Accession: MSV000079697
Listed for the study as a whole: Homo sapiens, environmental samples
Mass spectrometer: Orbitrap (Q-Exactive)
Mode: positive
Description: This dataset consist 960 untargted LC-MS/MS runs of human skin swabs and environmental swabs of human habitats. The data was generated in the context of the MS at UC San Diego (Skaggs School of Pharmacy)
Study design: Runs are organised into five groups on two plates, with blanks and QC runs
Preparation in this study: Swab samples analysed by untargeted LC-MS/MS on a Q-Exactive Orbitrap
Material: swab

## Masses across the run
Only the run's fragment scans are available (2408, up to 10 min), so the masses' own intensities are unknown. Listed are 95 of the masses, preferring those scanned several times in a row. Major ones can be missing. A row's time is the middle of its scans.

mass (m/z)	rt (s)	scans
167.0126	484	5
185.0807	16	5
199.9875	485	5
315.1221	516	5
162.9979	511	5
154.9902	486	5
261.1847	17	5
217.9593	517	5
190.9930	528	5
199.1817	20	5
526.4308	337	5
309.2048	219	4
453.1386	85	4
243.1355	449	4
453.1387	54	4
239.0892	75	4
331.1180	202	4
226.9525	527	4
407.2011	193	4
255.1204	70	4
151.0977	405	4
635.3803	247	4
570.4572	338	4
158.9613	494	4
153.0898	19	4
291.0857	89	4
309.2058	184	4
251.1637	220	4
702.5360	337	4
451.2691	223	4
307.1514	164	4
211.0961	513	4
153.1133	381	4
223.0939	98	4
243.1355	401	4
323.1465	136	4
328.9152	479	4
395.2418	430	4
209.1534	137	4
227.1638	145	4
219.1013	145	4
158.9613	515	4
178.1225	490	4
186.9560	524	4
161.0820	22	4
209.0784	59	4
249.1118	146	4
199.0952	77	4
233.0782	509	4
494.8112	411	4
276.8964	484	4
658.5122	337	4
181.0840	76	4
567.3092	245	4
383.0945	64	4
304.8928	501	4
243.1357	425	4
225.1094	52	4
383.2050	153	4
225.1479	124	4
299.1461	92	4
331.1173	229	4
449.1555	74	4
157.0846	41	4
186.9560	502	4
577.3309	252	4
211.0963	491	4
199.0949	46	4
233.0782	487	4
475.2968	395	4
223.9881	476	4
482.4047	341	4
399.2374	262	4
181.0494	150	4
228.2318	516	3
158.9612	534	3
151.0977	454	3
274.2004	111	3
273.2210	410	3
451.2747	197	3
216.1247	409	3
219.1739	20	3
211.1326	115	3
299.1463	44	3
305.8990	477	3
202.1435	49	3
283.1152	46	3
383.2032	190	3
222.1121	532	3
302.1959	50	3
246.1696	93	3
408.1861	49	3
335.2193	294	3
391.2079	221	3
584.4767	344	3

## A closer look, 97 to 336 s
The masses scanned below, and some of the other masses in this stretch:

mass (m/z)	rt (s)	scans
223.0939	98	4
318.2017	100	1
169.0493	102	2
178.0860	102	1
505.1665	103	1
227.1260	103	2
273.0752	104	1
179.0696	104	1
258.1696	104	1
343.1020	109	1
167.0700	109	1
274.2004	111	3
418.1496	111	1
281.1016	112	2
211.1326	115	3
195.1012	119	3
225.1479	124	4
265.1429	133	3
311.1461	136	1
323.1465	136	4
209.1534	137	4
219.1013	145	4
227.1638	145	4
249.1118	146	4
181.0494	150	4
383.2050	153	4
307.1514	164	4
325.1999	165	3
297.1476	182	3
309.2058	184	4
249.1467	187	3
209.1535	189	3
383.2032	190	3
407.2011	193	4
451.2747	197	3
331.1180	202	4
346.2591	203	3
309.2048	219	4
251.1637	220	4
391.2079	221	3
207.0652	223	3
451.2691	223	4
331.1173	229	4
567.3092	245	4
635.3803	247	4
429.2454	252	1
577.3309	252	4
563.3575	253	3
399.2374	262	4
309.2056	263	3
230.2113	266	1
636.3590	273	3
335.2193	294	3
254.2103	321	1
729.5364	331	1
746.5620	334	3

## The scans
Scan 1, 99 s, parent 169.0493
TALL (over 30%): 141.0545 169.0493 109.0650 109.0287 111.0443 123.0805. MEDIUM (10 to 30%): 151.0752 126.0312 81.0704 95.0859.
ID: Ion formula C8H9O4+; adduct and structure open. (p = 1.00).
Peaks: 169.0493 = C8H9O4+ precursor; 141.0545 = C7H9O3+; 126.0312 = C6H6O3+•; 111.0443 = C6H7O2+; 109.0287 = C6H5O2+; 81.0704 = C6H9+

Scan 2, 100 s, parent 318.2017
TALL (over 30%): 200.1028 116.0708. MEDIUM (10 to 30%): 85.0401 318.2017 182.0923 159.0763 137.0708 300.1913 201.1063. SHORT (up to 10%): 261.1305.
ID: Ion formula probably C14H28N3O5+. (p = 0.61).
Peaks: 318.2017 = C14H28N3O5+ precursor; 300.1913 = C14H26N3O4+; 200.1028 = C8H14N3O3+; 159.0763 = C6H11N2O3+; 137.0708 = C7H9N2O+; 116.0708 = C5H10NO2+; 85.0401 = C3H5N2O+

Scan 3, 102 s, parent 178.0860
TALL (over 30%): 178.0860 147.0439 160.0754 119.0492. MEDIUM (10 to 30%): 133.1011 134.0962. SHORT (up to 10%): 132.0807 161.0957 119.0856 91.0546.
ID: Ion C10H12NO2+, likely [M+H]+ of C10H11NO2; structure open. (p = 0.87).
Peaks: 178.0860 = C10H12NO2+ precursor; 160.0754 = C10H10NO+; 147.0439 = C9H7O2+; 134.0962 = C9H12N+; 132.0807 = C9H10N+; 119.0856 = C9H11+; 119.0492 = C8H7O+; 91.0546 = C7H7+

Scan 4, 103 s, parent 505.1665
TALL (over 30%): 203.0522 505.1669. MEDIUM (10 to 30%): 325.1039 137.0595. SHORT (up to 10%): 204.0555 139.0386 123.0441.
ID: Level 3: C23H30O11 | [M+Na]+ | Hovetrichoside A or isomer | O(C)c1cc(C(OC2OC(CO)C(O)C(O)C2O)C(CO)c2ccc(O)c(OC)c2)ccc1O.
Peaks: 505.1669 = C23H30NaO11+ precursor; 325.1039 = C17H18NaO5+; 203.0522 = C6H12NaO6+; 137.0595 = C8H9O2+

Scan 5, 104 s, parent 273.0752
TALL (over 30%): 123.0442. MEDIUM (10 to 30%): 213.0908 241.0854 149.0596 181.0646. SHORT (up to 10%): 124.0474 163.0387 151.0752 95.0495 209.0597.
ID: Ion formula C15H13O5+; adduct and structure open. (p = 0.97).
Peaks: 209.0597 = C14H9O2+; 181.0646 = C13H9O+; 163.0387 = C9H7O3+; 149.0596 = C9H9O2+; 123.0442 = C7H7O2+; 95.0495 = C6H7O+

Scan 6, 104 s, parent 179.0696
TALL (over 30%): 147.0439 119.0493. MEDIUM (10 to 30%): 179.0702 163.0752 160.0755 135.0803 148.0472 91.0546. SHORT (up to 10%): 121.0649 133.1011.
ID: Ion formula C10H11O3+; adduct and structure open. (p = 1.00).
Peaks: 179.0702 = C10H11O3+ precursor; 147.0439 = C9H7O2+; 121.0649 = C8H9O+; 119.0493 = C8H7O+; 91.0546 = C7H7+

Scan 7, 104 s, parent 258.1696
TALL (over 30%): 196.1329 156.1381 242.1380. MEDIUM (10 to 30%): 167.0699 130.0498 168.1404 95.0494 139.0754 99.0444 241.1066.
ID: Ion formula probably C13H24NO4+. (p = 0.79).
Peaks: 242.1380 = C12H20NO4+; 196.1329 = C11H18NO2+; 156.1381 = C9H18NO+; 139.0754 = C8H11O2+; 130.0498 = C5H8NO3+; 99.0444 = C5H7O2+; 95.0494 = C6H7O+

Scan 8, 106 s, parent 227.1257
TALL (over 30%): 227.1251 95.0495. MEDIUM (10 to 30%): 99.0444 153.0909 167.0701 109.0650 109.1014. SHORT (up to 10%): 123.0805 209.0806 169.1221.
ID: Ion formula C10H20NaO4+; adduct and structure open. Possibly formed in the source. (p = 0.97).
Peaks: 227.1251 = C10H20NaO4+ precursor; 169.1221 = C10H17O2+; 153.0909 = C9H13O2+; 109.1014 = C8H13+; 109.0650 = C7H9O+; 99.0444 = C5H7O2+; 95.0495 = C6H7O+

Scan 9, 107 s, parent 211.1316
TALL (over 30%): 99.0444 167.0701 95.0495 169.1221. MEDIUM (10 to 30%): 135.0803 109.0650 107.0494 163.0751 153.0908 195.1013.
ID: Ion C12H19O3+, likely [M+H]+ of C12H18O3; structure open. (p = 0.96).
Peaks: 195.1013 = C11H15O3+; 169.1221 = C10H17O2+; 167.0701 = C9H11O3+; 163.0751 = C10H11O2+; 153.0908 = C9H13O2+; 109.0650 = C7H9O+; 107.0494 = C7H7O+; 99.0444 = C5H7O2+; 95.0495 = C6H7O+

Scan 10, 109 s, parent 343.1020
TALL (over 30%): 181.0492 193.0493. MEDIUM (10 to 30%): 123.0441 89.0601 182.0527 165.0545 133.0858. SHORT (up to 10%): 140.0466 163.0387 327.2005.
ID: Ion formula C15H19O9+; adduct and structure open. (p = 0.99).
Peaks: 193.0493 = C10H9O4+; 181.0492 = C9H9O4+; 165.0545 = C9H9O3+; 163.0387 = C9H7O3+; 133.0858 = C6H13O3+; 123.0441 = C7H7O2+; 89.0601 = C4H9O2+

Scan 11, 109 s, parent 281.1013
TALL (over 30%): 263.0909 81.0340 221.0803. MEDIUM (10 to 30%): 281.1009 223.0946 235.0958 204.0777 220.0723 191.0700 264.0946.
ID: Ion formula C14H17O6+; adduct and structure open. (p = 0.99).
Peaks: 281.1009 = C14H17O6+ precursor; 263.0909 = C14H15O5+; 235.0958 = C13H15O4+; 221.0803 = C12H13O4+; 220.0723 = C12H12O4+•; 204.0777 = C12H12O3+•; 191.0700 = C11H11O3+; 81.0340 = C5H5O+

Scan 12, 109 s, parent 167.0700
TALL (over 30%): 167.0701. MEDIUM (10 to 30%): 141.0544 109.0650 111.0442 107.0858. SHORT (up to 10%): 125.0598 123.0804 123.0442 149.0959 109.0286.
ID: Ion formula C9H11O3+; adduct and structure open. (p = 1.00).
Peaks: 167.0701 = C9H11O3+ precursor; 141.0544 = C7H9O3+; 125.0598 = C7H9O2+; 123.0442 = C7H7O2+; 111.0442 = C6H7O2+; 109.0650 = C7H9O+; 109.0286 = C6H5O2+

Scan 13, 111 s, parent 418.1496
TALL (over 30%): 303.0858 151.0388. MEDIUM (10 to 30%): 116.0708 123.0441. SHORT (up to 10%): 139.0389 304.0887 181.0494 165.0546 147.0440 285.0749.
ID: Ion C21H24NO8+, likely [M+H]+ of C21H23NO8; structure open. (p = 0.98). Class: Flavonoids.
Ranked candidates for C21H23NO8 [M+H]+: O=C(O)C1CCCN1Cc1c(O)cc(O)c2c1OC(c1ccc(O)c(O)c1)C(O)C2 (in silico) (17%); other (83%)
Peaks: 303.0858 = C16H15O6+; 285.0749 = C16H13O5+; 181.0494 = C9H9O4+; 165.0546 = C9H9O3+; 151.0388 = C8H7O3+; 147.0440 = C9H7O2+; 139.0389 = C7H7O3+; 123.0441 = C7H7O2+; 116.0708 = C5H10NO2+

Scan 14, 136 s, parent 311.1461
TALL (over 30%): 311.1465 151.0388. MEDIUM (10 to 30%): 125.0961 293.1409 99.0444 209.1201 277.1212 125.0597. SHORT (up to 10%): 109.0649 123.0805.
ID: Ion formula C14H24NaO6+; adduct and structure open. This ion alone may not settle the call. (p = 0.91).
Peaks: 311.1465 = C14H24NaO6+ precursor; 151.0388 = C8H7O3+; 125.0597 = C7H9O2+; 109.0649 = C7H9O+; 99.0444 = C5H7O2+

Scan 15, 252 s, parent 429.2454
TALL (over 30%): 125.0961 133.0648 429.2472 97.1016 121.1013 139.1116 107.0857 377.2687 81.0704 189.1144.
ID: Ion formula C22H37O8+; adduct and structure open. (p = 0.98).
Peaks: 429.2472 = C22H37O8+ precursor; 139.1116 = C9H15O+; 133.0648 = C9H9O+; 107.0857 = C8H11+; 97.1016 = C7H13+; 81.0704 = C6H9+

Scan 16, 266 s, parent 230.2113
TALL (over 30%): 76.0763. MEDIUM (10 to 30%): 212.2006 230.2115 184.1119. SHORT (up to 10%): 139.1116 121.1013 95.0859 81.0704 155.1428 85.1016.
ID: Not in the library, but it fragments like Lauric isopropanolamide (CCCCCCCCCCCC(=O)NCC(C)O) offset by -28.0313 = -C2H4. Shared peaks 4, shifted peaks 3. Likely C13H27NO2, observed as [M+H]+. The formula is firmer than the structure.
Peaks: 230.2115 = C13H28NO2+ precursor; 212.2006 = C13H26NO+; 155.1428 = C10H19O+; 95.0859 = C7H11+; 85.1016 = C6H13+; 81.0704 = C6H9+; 76.0763 = C3H10NO+

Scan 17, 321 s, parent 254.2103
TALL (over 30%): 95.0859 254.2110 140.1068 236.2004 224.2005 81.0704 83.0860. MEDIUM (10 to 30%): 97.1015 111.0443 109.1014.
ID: Ion formula C15H28NO2+; adduct and structure open. (p = 0.93).
Peaks: 254.2110 = C15H28NO2+ precursor; 236.2004 = C15H26NO+; 224.2005 = C14H26NO+; 140.1068 = C8H14NO+; 111.0443 = C6H7O2+; 109.1014 = C8H13+; 97.1015 = C7H13+; 95.0859 = C7H11+; 83.0860 = C6H11+; 81.0704 = C6H9+

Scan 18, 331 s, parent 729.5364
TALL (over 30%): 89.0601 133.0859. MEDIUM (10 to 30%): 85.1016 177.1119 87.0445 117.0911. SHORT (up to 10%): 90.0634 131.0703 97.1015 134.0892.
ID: Ion formula C37H77O13+; adduct and structure open. (p = 0.96).
Peaks: 177.1119 = C8H17O4+; 133.0859 = C6H13O3+; 131.0703 = C6H11O3+; 117.0911 = C6H13O2+; 89.0601 = C4H9O2+; 87.0445 = C4H7O2+; 85.1016 = C6H13+

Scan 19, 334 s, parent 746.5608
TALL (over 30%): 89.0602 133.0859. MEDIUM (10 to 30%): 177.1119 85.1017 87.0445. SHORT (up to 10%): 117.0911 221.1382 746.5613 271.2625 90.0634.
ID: Tentatively CCCCCCCCCCCCCOCCOCCOCCOCCOCCOCCOCCOCCOCCOCCOCCOCCO or a related isomer (C37H76O13, [M+NH4]+). (p = 0.51).
Ranked candidates for C37H76O13 [M+NH4]+: CCCCCCCCCCCCCOCCOCCOCCOCCOCCOCCOCCOCCOCCOCCOCCOCCO (37%); CC(C)CCCCCCCCCCOCCOCCOCCOCCOCCOCCOCCOCCOCCOCCOCCOCCO (4%); other (59%)
Peaks: 746.5613 = C37H80NO13+ precursor; 271.2625 = C17H35O2+; 221.1382 = C10H21O5+; 177.1119 = C8H17O4+; 133.0859 = C6H13O3+; 117.0911 = C6H13O2+; 89.0602 = C4H9O2+; 87.0445 = C4H7O2+; 85.1017 = C6H13+

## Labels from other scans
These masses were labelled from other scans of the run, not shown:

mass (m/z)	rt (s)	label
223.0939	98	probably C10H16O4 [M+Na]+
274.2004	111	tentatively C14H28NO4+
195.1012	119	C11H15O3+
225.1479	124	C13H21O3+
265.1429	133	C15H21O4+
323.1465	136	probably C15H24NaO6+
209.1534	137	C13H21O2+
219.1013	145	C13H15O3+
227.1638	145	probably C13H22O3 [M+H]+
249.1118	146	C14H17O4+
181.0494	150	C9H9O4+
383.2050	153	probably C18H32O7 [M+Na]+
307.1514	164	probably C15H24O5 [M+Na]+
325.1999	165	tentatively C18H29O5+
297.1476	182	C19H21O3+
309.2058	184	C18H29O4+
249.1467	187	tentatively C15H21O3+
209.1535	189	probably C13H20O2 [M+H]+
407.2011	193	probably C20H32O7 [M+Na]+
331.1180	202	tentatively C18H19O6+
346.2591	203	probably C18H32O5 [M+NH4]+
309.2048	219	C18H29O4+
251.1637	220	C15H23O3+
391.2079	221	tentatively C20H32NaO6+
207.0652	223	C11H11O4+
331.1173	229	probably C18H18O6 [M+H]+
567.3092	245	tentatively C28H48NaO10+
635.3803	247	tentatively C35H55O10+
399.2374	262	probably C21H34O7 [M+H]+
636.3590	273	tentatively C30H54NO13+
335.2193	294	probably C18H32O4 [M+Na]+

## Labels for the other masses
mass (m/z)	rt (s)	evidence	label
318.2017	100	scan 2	tentatively C14H28N3O5+
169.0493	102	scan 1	C8H9O4+
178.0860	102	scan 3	probably C10H11NO2 [M+H]+
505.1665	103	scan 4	tentatively Hovetrichoside A or an isomer, C23H30O11 [M+Na]+
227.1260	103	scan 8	probably C10H20NaO4+
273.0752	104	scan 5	C15H13O5+
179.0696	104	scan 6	C10H11O3+
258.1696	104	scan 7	tentatively C13H24NO4+
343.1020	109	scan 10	C15H19O9+
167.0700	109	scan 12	C9H11O3+
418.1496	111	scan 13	probably C21H23NO8 [M+H]+
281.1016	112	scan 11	C14H17O6+
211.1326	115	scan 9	probably C12H18O3 [M+H]+
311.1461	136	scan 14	probably C14H24NaO6+
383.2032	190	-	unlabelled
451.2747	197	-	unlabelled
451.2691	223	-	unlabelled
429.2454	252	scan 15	C22H37O8+
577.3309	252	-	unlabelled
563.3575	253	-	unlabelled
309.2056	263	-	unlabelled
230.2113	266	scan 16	probably C13H27NO2 [M+H]+
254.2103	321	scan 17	C15H28NO2+
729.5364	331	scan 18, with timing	probably [M+H]+ of the molecule that gives 746.5620 (C37H76O13), usually a lab contaminant
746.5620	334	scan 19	tentatively CCCCCCCCCCCCCOCCOCCOCCOCCOCCOCCOCCOCCOCCOCCOCCOCCO or an isomer, C37H76O13 [M+NH4]+, usually a lab contaminant

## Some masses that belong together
- At 334 s, 2 masses probably come from one molecule, tentatively CCCCCCCCCCCCCOCCOCCOCCOCCOCCOCCOCCOCCOCCOCCOCCOCCO or an isomer (C37H76O13), usually a lab contaminant: 746.5620 [M+NH4]+ and 729.5364 [M+H]+.